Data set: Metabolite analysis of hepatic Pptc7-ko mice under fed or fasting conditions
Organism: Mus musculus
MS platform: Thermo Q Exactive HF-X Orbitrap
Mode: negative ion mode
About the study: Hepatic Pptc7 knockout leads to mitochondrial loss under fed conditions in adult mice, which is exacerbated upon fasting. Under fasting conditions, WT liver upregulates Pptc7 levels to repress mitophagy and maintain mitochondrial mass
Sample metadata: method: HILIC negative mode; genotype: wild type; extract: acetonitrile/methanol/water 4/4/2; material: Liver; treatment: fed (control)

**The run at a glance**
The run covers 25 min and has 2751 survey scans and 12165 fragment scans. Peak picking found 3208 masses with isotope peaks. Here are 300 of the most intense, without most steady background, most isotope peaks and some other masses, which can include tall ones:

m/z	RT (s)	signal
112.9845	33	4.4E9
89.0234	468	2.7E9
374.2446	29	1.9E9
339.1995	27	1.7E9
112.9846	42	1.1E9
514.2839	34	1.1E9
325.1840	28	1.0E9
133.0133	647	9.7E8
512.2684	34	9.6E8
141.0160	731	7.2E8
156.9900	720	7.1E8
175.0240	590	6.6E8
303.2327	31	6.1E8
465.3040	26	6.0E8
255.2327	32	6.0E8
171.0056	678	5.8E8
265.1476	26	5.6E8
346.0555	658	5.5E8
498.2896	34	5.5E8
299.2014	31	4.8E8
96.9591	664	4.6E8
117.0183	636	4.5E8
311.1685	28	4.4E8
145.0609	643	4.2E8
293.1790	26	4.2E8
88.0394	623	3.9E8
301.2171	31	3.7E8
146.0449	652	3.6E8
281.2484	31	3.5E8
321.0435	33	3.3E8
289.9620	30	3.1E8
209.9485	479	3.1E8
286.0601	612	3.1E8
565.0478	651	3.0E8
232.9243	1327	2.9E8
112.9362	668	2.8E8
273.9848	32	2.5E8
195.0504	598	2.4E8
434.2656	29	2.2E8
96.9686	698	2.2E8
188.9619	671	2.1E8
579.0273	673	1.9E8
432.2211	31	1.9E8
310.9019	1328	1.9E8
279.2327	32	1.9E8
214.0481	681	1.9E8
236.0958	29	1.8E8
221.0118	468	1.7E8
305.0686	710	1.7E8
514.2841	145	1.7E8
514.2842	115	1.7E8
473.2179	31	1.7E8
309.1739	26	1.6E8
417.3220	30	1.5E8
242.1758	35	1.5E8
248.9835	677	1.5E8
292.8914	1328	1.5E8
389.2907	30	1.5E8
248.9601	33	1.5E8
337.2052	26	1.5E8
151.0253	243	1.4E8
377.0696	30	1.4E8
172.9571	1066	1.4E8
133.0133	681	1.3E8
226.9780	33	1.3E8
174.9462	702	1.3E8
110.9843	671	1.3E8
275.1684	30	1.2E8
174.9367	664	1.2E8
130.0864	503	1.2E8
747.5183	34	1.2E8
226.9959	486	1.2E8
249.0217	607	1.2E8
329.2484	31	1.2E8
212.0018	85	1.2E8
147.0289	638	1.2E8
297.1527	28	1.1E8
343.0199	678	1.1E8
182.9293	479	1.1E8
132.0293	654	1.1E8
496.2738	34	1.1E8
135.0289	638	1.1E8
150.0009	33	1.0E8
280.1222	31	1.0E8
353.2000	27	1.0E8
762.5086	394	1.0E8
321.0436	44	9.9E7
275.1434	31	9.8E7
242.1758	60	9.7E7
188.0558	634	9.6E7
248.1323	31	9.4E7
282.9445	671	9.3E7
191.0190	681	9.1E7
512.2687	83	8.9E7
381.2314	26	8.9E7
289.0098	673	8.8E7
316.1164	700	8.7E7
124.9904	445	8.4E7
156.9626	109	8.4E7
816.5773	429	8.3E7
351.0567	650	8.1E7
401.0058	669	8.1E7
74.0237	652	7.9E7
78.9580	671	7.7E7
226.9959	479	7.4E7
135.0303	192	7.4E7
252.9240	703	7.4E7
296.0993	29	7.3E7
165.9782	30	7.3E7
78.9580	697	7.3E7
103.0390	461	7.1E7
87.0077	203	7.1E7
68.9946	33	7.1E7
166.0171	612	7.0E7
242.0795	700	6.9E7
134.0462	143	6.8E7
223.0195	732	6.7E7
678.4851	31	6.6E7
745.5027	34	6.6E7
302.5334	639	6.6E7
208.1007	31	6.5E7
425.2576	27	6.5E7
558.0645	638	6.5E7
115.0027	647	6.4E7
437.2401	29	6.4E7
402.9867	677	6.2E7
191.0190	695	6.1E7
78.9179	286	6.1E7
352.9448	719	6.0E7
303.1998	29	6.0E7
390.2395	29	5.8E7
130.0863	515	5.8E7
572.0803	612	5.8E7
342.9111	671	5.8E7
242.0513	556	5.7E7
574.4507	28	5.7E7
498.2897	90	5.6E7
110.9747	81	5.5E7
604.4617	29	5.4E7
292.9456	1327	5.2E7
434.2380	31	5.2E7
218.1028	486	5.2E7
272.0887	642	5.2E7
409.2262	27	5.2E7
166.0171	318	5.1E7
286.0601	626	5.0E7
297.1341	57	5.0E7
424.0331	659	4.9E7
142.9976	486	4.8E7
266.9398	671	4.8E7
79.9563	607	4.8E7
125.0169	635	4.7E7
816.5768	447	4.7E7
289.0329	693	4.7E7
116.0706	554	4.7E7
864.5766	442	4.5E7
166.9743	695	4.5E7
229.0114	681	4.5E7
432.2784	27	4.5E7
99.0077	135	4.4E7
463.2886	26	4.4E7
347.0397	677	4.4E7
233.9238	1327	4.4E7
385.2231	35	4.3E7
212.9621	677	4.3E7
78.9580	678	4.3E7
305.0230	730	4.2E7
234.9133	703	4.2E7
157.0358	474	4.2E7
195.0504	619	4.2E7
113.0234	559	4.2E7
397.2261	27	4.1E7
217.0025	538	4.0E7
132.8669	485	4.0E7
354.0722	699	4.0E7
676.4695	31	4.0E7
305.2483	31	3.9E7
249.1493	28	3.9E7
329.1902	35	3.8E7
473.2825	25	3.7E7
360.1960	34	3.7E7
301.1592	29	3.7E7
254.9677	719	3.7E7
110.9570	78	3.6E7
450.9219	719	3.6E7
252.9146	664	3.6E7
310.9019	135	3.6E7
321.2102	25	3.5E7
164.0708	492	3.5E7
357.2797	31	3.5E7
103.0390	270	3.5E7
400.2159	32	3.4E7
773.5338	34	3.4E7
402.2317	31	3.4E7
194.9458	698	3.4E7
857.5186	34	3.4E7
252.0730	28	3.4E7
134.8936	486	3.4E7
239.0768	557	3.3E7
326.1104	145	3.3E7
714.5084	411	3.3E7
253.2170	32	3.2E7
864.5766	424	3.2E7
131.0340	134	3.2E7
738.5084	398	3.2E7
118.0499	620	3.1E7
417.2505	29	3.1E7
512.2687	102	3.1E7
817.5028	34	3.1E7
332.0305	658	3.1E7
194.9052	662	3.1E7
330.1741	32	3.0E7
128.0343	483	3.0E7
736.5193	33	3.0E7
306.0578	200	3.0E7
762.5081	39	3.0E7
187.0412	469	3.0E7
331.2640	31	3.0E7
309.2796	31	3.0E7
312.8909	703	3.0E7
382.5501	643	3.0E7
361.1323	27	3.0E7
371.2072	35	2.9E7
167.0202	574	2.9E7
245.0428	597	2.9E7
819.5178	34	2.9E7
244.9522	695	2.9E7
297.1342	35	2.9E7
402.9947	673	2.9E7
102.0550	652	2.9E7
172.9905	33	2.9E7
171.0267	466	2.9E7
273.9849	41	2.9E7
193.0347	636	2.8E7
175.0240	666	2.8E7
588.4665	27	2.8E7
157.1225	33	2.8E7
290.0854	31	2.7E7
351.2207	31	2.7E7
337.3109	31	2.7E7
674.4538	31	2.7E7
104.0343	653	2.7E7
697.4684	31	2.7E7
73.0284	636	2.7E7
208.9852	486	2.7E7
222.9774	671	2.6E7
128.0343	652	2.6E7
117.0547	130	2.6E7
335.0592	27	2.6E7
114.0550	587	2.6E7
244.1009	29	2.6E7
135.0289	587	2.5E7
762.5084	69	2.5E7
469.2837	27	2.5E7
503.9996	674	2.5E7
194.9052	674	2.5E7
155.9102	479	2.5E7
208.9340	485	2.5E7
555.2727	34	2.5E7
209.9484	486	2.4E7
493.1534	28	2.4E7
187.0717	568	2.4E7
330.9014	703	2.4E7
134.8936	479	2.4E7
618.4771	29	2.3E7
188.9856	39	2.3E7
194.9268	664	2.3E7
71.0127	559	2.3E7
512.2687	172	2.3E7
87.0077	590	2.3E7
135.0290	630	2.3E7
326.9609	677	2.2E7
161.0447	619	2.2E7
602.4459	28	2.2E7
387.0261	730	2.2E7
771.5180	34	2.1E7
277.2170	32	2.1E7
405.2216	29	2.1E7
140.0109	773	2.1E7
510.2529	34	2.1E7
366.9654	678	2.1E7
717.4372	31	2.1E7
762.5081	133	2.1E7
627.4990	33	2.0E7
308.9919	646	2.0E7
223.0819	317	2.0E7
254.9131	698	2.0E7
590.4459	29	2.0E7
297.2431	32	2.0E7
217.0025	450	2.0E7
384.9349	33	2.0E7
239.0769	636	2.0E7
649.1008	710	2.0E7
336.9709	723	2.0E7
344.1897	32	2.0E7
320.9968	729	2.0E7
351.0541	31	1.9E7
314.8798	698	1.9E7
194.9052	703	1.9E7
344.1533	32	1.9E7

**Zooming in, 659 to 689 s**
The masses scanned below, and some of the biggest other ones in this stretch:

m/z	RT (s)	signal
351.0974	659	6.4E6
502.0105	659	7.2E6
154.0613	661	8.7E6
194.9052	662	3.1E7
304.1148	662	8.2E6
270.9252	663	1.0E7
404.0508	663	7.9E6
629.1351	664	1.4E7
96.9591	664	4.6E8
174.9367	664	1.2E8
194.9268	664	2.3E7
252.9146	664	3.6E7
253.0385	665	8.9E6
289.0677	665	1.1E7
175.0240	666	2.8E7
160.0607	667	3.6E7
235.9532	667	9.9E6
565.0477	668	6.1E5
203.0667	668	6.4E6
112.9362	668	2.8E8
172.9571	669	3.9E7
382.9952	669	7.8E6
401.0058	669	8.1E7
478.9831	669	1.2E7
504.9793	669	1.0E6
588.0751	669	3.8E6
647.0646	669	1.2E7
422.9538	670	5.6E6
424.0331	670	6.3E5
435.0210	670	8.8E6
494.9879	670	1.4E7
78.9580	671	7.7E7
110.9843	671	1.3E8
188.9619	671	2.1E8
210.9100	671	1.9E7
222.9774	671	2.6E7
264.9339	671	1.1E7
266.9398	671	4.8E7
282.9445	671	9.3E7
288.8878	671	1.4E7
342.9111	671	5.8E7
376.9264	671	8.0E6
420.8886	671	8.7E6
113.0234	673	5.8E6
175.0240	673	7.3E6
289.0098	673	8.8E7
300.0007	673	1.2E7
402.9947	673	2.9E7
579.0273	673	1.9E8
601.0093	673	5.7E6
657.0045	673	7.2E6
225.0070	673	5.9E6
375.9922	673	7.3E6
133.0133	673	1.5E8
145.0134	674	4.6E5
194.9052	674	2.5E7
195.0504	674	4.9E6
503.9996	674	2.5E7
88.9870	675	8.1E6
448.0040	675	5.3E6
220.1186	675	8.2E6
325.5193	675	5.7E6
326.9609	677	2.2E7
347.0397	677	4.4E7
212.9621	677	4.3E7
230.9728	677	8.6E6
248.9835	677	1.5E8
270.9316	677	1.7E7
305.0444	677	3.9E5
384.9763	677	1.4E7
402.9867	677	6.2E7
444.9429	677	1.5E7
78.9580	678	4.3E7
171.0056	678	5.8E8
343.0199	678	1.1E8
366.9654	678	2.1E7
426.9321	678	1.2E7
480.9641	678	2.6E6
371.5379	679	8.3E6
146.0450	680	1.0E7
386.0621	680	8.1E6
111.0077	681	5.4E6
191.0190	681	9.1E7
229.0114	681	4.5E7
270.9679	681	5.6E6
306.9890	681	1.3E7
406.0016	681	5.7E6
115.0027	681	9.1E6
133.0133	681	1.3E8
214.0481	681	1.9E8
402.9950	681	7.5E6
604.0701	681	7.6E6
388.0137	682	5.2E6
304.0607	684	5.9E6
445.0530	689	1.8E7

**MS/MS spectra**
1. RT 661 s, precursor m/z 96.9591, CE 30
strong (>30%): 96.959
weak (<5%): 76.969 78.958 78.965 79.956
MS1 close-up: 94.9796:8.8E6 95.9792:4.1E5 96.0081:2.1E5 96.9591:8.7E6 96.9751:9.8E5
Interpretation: Reads as inorganic or metal-containing ion. (p = 0.80)

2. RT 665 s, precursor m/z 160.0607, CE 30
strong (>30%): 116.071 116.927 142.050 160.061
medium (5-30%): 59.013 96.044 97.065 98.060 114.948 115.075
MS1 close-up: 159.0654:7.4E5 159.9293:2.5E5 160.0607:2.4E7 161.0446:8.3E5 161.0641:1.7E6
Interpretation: C6H10NO4-; most likely C6H11NO4 as [M-H]-. No structure assigned. (p = 0.87).
Possible structures for C6H11NO4 [M-H]- (probability): Aminoadipate, NC(CCCC(=O)O)C(=O)O 0.21; CC(CC(N)C(=O)O)C(=O)O 0.14; 2-Amino-3-methylpentanedioic acid, CC(CC(=O)O)C(N)C(=O)O 0.06; something else 0.59
Peak assignments: 59.013 = C2H3O2- (C4H7NO2 lost); 96.044 = C5H6NO- (CH2O2 + H2O lost); 98.060 = C5H8NO- (CH2O3 lost); 116.071 = C5H10NO2- (CO2 lost); 142.050 = C6H8NO3- (H2O lost); 160.061 = C6H10NO4- (precursor)

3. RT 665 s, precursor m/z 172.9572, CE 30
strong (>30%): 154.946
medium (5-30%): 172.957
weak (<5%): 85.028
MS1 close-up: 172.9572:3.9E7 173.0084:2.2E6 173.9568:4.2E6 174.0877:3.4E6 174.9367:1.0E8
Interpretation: Reads as inorganic or metal-containing ion. (p = 0.65)

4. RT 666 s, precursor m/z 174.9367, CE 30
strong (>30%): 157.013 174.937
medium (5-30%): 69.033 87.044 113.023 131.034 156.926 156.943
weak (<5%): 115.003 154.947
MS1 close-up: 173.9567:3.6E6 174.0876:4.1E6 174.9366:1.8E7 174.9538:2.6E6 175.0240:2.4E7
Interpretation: Reads as inorganic or metal-containing ion. This scan alone may not settle the call. (p = 0.78) The spectrum may be mixed.

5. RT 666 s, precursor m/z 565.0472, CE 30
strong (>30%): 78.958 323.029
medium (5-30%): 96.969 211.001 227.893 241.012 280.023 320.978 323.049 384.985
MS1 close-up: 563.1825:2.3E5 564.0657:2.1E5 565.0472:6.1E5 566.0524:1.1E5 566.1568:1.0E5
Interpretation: Level 2: Uridine diphosphate glucose | C15H24N2O17P2 | [M-H]- | P(=O)(O)(OCC1OC(n2ccc(=O)[nH]c2=O)C(O)C1O)OP(=O)(O)OC1OC(CO)C(O)C(O)C1O No standard was run, so an isomer is possible.
Peak assignments: 78.958 = O3P-; 96.969 = H2O4P-; 211.001 = C5H8O7P-; 323.029 = C7H17O10P2-; 384.985 = C14H11O9P2-

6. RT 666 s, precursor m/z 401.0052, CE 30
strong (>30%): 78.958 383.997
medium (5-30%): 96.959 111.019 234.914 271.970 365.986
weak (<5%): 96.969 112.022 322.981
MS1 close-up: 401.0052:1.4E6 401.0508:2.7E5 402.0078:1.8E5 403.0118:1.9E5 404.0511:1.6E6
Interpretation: Reads as inorganic or metal-containing ion. (p = 0.80)

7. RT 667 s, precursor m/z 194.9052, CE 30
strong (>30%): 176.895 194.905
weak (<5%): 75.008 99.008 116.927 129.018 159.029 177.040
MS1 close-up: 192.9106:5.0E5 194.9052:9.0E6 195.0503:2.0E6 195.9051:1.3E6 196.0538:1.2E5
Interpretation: Reads as inorganic or metal-containing ion. (p = 0.80)

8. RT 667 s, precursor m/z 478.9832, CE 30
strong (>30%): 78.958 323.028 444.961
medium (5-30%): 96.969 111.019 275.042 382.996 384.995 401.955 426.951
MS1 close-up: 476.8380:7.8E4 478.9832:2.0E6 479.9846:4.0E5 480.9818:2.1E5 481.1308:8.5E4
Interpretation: Reads as inorganic or metal-containing ion. (p = 0.80)

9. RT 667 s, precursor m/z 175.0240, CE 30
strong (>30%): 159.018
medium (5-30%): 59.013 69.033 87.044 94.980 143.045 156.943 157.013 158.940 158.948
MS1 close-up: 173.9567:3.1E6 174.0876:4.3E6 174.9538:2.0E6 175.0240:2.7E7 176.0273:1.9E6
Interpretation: The ion is C6H7O6-. This scan alone may not settle the call. Some main peaks are unassigned, so the spectrum may be mixed.

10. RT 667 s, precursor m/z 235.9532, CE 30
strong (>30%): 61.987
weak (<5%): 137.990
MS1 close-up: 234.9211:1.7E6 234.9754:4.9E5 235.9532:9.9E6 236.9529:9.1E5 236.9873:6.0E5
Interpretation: Reads as inorganic or metal-containing ion. This scan alone may not settle the call. (p = 0.78)

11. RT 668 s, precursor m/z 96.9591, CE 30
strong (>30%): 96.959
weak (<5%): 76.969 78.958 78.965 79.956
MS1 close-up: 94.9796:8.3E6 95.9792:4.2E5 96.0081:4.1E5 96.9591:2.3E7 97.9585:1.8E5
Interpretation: Reads as inorganic or metal-containing ion. (p = 0.80)

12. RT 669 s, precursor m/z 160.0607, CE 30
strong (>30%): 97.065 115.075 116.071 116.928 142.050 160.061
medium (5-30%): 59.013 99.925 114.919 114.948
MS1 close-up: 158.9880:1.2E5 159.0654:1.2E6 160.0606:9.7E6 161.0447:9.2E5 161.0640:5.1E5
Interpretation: C6H10NO4-; most likely C6H11NO4 as [M-H]-. No structure assigned.

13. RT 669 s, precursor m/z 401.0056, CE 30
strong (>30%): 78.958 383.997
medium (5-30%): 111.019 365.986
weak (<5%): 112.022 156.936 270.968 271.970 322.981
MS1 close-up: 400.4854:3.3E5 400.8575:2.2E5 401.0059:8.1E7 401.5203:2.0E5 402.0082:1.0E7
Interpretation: Reads as inorganic or metal-containing ion. (p = 0.80)

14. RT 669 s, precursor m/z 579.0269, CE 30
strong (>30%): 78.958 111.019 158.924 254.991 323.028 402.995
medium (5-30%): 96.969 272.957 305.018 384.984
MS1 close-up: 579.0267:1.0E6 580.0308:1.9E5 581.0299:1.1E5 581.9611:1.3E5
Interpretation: [M-H]-, C15H22N2O18P2, O=C(O)C1OC(OP(=O)(O)OP(=O)(O)OCC2OC(n3ccc(=O)[nH]c3=O)C(O)C2O)C(O)C(O)C1O, Uridine 5'-diphosphoglucuronic acid [level 2] No standard was run, so an isomer is possible.
Peak assignments: 78.958 = O3P-; 96.969 = H2O4P-; 111.019 = C4H3N2O2-

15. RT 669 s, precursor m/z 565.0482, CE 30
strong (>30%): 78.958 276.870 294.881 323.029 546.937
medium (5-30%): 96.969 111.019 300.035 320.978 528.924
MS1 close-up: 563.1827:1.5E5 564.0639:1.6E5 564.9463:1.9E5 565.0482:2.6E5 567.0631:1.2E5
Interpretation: [M-H]- of C15H24N2O17P2; a weak lead is Uridine diphosphate glucose, O=c1nc(O)ccn1C1OC(COP(=O)(O)OP(=O)(O)OC2OC(CO)C(O)C(O)C2O)C(O)C1O or something close to it. (p = 0.60).
Peak assignments: 78.958 = O3P-; 96.969 = H2O4P-; 111.019 = C4H3N2O2-; 300.035 = C11H10NO9-; 323.029 = C7H17O10P2-

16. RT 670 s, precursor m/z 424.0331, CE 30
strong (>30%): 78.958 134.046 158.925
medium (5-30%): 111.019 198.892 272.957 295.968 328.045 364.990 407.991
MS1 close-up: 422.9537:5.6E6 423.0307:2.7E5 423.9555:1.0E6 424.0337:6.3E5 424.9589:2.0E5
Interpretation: Best ion formula, uncertain: C11H15N5O9PS-. This scan alone may not settle the call. (p = 0.71) The spectrum may be mixed.
Possible structures for C11H16N5O9PS [M-H]- (probability): Nc1ncnc2c1ncn2C1OC(COP(=O)(O)CS(=O)(=O)O)C(O)C1O 0.13; something else 0.87
Peak assignments: 78.958 = O3P-; 111.019 = C4H3N2O2-; 134.046 = C5H4N5-

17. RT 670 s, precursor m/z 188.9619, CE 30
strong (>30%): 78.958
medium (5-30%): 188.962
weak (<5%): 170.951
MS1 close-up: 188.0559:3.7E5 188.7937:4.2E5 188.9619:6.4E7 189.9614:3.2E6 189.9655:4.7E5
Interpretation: Best ion formula, uncertain: C2H6O6PS-. (p = 0.69).
Possible structures for C2H7O6PS [M-H]- (probability): methoxysulfonylmethylphosphonic acid, COS(=O)(=O)CP(=O)(O)O 0.18; COP(=O)(O)CS(=O)(=O)O (in silico) 0.06; something else 0.76
Peak assignments: 78.958 = O3P- (C2H6O3S lost); 188.962 = C2H6O6PS- (precursor)

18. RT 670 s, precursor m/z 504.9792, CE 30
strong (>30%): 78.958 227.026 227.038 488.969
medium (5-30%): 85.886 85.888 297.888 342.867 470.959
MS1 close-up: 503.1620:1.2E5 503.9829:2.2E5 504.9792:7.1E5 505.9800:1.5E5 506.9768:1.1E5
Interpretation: Reads as inorganic or metal-containing ion. (p = 0.65)

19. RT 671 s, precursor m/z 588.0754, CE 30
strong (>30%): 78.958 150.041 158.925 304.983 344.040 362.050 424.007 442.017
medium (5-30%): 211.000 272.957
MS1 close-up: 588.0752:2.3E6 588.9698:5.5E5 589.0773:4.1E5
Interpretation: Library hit: GDP-L-fucose; C16H25N5O15P2; [M-H]-; CC1OC(OP(=O)(O)OP(=O)(O)OCC2OC(n3cnc4c(=O)[nH]c(N)nc43)C(O)C2O)C(O)C(O)C1O. Regioisomers cannot be ruled out by MS2.
Peak assignments: 78.958 = O3P-; 150.041 = C5H4N5O-; 424.007 = C15H12N3O8P2-

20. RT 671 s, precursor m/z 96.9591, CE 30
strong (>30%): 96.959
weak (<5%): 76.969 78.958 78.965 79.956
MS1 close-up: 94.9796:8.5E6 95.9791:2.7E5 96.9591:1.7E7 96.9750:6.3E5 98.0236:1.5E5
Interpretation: Reads as inorganic or metal-containing ion. (p = 0.80)

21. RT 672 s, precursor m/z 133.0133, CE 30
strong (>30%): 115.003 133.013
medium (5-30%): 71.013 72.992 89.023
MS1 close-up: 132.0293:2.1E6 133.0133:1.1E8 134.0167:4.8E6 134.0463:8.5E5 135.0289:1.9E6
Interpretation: [M-H]- of C4H6O5; probably Malic acid, O=C(O)CC(O)C(=O)O or a near isomer. (p = 0.82).
Possible structures for C4H6O5 [M-H]- (probability): Malic acid, O=C(O)CC(O)C(=O)O 0.36; 2,3-dihydroxy-4-oxobutanoic acid, O=CC(O)C(O)C(=O)O 0.09; 2,4,4-trihydroxybut-3-enoic acid, O=C(O)C(O)C=C(O)O 0.08; 3,4,4-trihydroxybut-2-enoic acid, O=C(O)C=C(O)C(O)O 0.04; something else 0.43
Peak assignments: 71.013 = C3H3O2- (CH2O3 lost); 72.992 = C2HO3- (C2H4O2 lost); 89.023 = C3H5O3- (CO2 lost); 115.003 = C4H3O4- (H2O lost); 133.013 = C4H5O5- (precursor)

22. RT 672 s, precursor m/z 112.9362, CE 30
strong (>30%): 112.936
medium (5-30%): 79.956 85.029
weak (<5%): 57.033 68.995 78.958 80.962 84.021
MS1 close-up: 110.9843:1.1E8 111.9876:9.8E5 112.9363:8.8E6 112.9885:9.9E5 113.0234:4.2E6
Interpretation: Reads as inorganic or metal-containing ion. (p = 0.80)

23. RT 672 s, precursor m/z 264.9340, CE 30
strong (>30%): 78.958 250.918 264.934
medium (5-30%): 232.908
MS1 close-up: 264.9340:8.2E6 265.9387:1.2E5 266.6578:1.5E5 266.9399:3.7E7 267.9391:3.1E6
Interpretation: Reads as inorganic or metal-containing ion. (p = 0.80)

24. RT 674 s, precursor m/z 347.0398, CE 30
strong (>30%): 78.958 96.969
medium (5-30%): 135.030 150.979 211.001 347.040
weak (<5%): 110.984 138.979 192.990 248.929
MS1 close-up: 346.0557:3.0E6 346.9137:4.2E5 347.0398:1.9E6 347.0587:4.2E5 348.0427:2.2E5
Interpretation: Putatively Inosine-5'-monophosphate (C10H13N4O8P, [M-H]-): C1(n2cnc3c(O)ncnc32)OC(COP(=O)(O)O)C(O)C1O.
Peak assignments: 78.958 = O3P- metaphosphate; 96.969 = H2O4P- dihydrogen phosphate; 135.030 = C5H3N4O- (*n1cnc2c(O)ncnc21); 138.979 = C2H4O5P-; 150.979 = C3H4O5P- (C7H8N4O3 lost); 347.040 = C10H12N4O8P- (precursor)

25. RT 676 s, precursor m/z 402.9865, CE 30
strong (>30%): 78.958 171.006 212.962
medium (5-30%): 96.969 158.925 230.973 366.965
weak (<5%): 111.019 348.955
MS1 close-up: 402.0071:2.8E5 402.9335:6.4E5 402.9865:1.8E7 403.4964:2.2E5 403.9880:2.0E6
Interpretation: Reads as inorganic or metal-containing ion. (p = 0.80)

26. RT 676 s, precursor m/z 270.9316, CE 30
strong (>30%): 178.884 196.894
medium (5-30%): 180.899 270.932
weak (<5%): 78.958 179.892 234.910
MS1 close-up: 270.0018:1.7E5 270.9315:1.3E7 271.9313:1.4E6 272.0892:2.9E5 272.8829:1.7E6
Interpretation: Reads as inorganic or metal-containing ion. (p = 0.80)

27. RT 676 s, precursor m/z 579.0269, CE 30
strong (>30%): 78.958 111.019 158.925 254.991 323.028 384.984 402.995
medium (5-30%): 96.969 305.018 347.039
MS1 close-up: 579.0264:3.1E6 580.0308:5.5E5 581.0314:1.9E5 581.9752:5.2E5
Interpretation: Neutral formula C15H22N2O18P2 ([M-H]-); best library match Uridine 5'-diphosphoglucuronic acid, SMILES O=C(O)C1OC(OP(=O)(O)OP(=O)(O)OCC2OC(n3ccc(=O)[nH]c3=O)C(O)C2O)C(O)C(O)C1O. No standard was run, so an isomer is possible.
Peak assignments: 78.958 = O3P-; 96.969 = H2O4P-; 111.019 = C4H3N2O2-; 305.018 = C7H15O9P2-; 402.995 = C14H13O10P2-

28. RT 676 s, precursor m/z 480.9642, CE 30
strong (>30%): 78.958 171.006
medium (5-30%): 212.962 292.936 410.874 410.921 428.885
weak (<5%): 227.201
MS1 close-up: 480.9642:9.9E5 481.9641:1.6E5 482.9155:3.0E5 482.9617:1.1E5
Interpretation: Reads as inorganic or metal-containing ion. (p = 0.80)

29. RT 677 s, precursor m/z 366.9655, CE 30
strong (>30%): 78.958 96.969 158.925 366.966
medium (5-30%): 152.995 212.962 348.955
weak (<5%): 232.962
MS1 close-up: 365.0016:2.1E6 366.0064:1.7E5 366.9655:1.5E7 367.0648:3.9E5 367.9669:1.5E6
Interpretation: Reads as inorganic or metal-containing ion. (p = 0.80)

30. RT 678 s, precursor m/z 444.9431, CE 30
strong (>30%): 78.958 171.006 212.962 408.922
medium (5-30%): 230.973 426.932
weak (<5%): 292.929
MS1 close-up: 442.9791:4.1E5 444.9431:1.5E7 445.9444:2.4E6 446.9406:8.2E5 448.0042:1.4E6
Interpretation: Reads as inorganic or metal-containing ion. (p = 0.80)

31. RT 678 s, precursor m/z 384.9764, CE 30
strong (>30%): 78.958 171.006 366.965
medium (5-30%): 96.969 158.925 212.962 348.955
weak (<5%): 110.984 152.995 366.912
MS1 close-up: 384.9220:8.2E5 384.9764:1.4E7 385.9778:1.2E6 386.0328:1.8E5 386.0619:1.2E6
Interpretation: Reads as inorganic or metal-containing ion. (p = 0.80)

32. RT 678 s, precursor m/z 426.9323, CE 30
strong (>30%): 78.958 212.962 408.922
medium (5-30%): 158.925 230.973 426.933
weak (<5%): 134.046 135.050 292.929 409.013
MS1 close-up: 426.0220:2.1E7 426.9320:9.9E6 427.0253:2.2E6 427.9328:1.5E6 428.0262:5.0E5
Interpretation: Reads as inorganic or metal-containing ion. (p = 0.80)

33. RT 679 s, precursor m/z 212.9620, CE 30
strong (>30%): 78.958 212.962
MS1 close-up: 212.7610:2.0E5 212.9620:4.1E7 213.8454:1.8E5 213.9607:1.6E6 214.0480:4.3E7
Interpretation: Reads as inorganic or metal-containing ion. This scan alone may not settle the call. (p = 0.78)

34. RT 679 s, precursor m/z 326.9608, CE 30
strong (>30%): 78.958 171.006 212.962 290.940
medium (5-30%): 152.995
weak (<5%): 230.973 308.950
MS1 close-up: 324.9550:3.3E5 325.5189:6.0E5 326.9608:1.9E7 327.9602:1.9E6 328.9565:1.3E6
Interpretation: Reads as inorganic or metal-containing ion. (p = 0.80)

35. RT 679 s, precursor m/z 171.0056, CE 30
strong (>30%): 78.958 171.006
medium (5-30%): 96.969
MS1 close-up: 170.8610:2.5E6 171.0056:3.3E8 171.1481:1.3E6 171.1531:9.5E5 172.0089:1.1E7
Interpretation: [M-H]- of C3H9O6P, probably Glycerol 3-phosphate, O=P(O)(O)OCC(O)CO. (p = 0.74).
Possible structures for C3H9O6P [M-H]- (probability): Glycerol 3-phosphate, O=P(O)(O)OCC(O)CO 0.74; Glycerol 2-phosphate, O=P(O)(O)OC(CO)CO 0.06; something else 0.20
Peak assignments: 78.958 = O3P- metaphosphate; 96.969 = H2O4P- dihydrogen phosphate; 171.006 = C3H8O6P- (precursor)

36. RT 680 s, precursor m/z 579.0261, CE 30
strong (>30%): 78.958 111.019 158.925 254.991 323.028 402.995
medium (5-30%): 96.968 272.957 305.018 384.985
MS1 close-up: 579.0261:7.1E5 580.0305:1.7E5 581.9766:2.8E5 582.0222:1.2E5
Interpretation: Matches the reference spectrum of Uridine 5'-diphosphoglucuronic acid. Formula C15H22N2O18P2, ion [M-H]-, structure O=C(O)C1OC(OP(=O)(O)OP(=O)(O)OCC2OC(n3ccc(=O)[nH]c3=O)C(O)C2O)C(O)C(O)C1O. Regioisomers cannot be ruled out by MS2.
Peak assignments: 78.958 = O3P-; 96.968 = H2O4P-; 111.019 = C4H3N2O2-; 305.018 = C7H15O9P2-; 323.028 = C7H17O10P2-; 402.995 = C14H13O10P2-

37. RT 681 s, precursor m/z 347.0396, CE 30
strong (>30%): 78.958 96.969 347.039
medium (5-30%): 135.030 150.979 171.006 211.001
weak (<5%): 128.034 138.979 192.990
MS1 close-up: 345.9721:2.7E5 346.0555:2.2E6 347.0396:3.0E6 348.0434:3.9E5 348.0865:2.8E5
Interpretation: [M-H]- of Inosine-5'-monophosphate (C10H13N4O8P); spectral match. O=P(O)(O)OCC1OC(n2cnc3c(O)ncnc32)C(O)C1O.
Peak assignments: 78.958 = O3P- metaphosphate; 96.969 = H2O4P- dihydrogen phosphate; 135.030 = C5H3N4O- (*n1cnc2c(O)ncnc21); 138.979 = C2H4O5P-; 150.979 = C3H4O5P- (C7H8N4O3 lost); 347.039 = C10H12N4O8P- (precursor)

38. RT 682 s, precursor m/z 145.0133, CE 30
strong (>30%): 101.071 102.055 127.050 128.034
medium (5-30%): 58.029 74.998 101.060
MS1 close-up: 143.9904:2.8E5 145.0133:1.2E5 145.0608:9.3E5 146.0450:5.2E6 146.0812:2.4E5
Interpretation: No annotation. The spectrum may be mixed.

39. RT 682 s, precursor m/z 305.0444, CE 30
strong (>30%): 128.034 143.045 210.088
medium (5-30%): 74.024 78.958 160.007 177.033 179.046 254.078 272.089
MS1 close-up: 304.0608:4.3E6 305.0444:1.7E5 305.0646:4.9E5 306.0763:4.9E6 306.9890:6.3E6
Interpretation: No annotation. The spectrum may be mixed.

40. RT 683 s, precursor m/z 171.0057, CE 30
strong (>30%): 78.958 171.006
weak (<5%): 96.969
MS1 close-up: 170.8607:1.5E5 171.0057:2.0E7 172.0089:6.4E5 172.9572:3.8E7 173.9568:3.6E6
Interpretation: [M-H]- of C3H9O6P, probably Glycerol 3-phosphate, O=P(O)(O)OCC(O)CO. (p = 0.74).
Possible structures for C3H9O6P [M-H]- (probability): Glycerol 3-phosphate, O=P(O)(O)OCC(O)CO 0.74; Glycerol 2-phosphate, O=P(O)(O)OC(CO)CO 0.06; something else 0.20
Peak assignments: 78.958 = O3P- metaphosphate; 96.969 = H2O4P- dihydrogen phosphate; 171.006 = C3H8O6P- (precursor)

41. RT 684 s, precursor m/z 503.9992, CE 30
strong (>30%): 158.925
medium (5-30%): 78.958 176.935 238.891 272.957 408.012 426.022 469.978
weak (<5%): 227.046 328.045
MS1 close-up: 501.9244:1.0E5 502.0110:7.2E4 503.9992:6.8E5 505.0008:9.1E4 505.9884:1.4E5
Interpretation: Reads as inorganic or metal-containing ion. This scan alone may not settle the call. (p = 0.78)

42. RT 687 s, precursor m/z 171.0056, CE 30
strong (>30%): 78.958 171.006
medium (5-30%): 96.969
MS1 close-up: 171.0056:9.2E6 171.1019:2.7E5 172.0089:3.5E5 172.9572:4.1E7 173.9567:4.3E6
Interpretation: Tentatively Glycerol 3-phosphate, O=P(O)(O)OCC(O)CO (C3H9O6P, [M-H]-). (p = 0.53).
Possible structures for C3H9O6P [M-H]- (probability): Glycerol 3-phosphate, O=P(O)(O)OCC(O)CO 0.53; Glycerol 2-phosphate, O=P(O)(O)OC(CO)CO 0.23; something else 0.24
Peak assignments: 78.958 = O3P- (C3H8O3 lost); 96.969 = H2O4P- (C3H6O2 lost); 171.006 = C3H8O6P- (precursor)

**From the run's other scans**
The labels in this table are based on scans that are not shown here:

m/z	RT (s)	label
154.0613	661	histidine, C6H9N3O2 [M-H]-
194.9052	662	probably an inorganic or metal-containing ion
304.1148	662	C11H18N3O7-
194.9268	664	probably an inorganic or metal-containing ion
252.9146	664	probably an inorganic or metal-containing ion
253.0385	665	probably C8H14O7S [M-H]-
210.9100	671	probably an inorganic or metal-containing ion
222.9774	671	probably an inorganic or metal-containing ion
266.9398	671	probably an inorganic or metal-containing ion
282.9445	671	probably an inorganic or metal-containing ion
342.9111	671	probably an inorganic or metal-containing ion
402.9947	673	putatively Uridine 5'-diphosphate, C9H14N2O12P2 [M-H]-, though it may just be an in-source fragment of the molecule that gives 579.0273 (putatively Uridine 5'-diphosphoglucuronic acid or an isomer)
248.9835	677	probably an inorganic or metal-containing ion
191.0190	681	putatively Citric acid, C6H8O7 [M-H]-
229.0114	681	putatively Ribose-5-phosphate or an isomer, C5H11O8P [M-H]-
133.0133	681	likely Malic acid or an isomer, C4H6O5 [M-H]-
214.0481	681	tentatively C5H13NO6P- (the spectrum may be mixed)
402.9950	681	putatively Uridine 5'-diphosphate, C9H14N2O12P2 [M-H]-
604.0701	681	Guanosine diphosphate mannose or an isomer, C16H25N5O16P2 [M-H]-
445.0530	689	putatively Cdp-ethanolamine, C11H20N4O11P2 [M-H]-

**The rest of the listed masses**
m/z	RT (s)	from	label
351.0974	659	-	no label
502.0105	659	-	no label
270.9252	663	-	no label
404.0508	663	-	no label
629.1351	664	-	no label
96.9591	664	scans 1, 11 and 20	probably an inorganic or metal-containing ion
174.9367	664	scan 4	probably an inorganic or metal-containing ion
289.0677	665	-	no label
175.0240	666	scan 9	probably C6H7O6- (the spectrum may be mixed)
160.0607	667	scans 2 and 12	probably C6H11NO4 [M-H]-
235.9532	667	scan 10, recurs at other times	probably an inorganic or metal-containing ion (perhaps background, or a peak's tail)
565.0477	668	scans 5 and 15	putatively Uridine diphosphate glucose or an isomer, C15H24N2O17P2 [M-H]-
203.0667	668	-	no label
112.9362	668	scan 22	probably an inorganic or metal-containing ion
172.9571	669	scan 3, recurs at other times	probably an inorganic or metal-containing ion (perhaps background, or a peak's tail)
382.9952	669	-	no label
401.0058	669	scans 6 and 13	probably an inorganic or metal-containing ion
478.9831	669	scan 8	probably an inorganic or metal-containing ion
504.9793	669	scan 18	probably an inorganic or metal-containing ion
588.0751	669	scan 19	putatively GDP-L-fucose or an isomer, C16H25N5O15P2 [M-H]-
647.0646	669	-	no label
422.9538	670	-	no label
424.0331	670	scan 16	tentatively C11H15N5O9PS- (the spectrum may be mixed)
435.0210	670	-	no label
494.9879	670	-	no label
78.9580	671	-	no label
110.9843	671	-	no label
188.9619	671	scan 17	tentatively C2H6O6PS-
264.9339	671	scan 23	probably an inorganic or metal-containing ion
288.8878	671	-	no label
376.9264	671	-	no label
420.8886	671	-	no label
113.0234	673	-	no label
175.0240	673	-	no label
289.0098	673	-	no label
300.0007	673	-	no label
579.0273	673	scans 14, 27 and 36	putatively Uridine 5'-diphosphoglucuronic acid or an isomer, C15H22N2O18P2 [M-H]-
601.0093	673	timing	probably [M+Na-2H]- of the molecule that gives 579.0273 (putatively Uridine 5'-diphosphoglucuronic acid or an isomer)
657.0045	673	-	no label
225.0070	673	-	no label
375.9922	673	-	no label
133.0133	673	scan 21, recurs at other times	likely Malic acid or an isomer, C4H6O5 [M-H]- (perhaps background, or a peak's tail)
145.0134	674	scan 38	no label
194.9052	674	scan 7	probably an inorganic or metal-containing ion
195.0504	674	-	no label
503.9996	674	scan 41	probably an inorganic or metal-containing ion
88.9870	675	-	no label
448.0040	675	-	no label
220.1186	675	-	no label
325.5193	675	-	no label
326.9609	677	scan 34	probably an inorganic or metal-containing ion
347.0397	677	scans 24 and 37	putatively Inosine-5'-monophosphate, C10H13N4O8P [M-H]-
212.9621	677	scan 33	probably an inorganic or metal-containing ion
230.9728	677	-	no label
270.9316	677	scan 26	probably an inorganic or metal-containing ion
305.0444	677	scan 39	no label
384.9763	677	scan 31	probably an inorganic or metal-containing ion
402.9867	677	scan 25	probably an inorganic or metal-containing ion
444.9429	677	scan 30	probably an inorganic or metal-containing ion
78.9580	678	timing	probably an in-source fragment of the molecule that gives 171.0056 (likely Glycerol 3-phosphate)
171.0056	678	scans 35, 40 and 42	likely Glycerol 3-phosphate, C3H9O6P [M-H]-
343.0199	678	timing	probably [2M-H]- of the molecule that gives 171.0056 (likely Glycerol 3-phosphate)
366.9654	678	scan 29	probably an inorganic or metal-containing ion
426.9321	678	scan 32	probably an inorganic or metal-containing ion
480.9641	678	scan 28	probably an inorganic or metal-containing ion
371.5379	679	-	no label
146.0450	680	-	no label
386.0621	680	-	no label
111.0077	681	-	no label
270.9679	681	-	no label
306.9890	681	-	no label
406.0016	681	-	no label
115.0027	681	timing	probably [M-H-H2O]- of the molecule that gives 133.0133 (likely Malic acid or an isomer)
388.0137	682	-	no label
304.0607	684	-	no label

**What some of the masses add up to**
- At 673 s, 2 masses probably come from one molecule, putatively Uridine 5'-diphosphoglucuronic acid or an isomer (C15H22N2O18P2): 579.0273 [M-H]- and 601.0093 [M+Na-2H]-.
- At 678 s, 3 masses probably come from one molecule, likely Glycerol 3-phosphate (C3H9O6P): 171.0056 [M-H]-, 343.0199 [2M-H]- and 78.9580 fragment.
- At 681 s, 2 masses probably come from one molecule, likely Malic acid or an isomer (C4H6O5): 133.0133 [M-H]- and 115.0027 [M-H-H2O]-.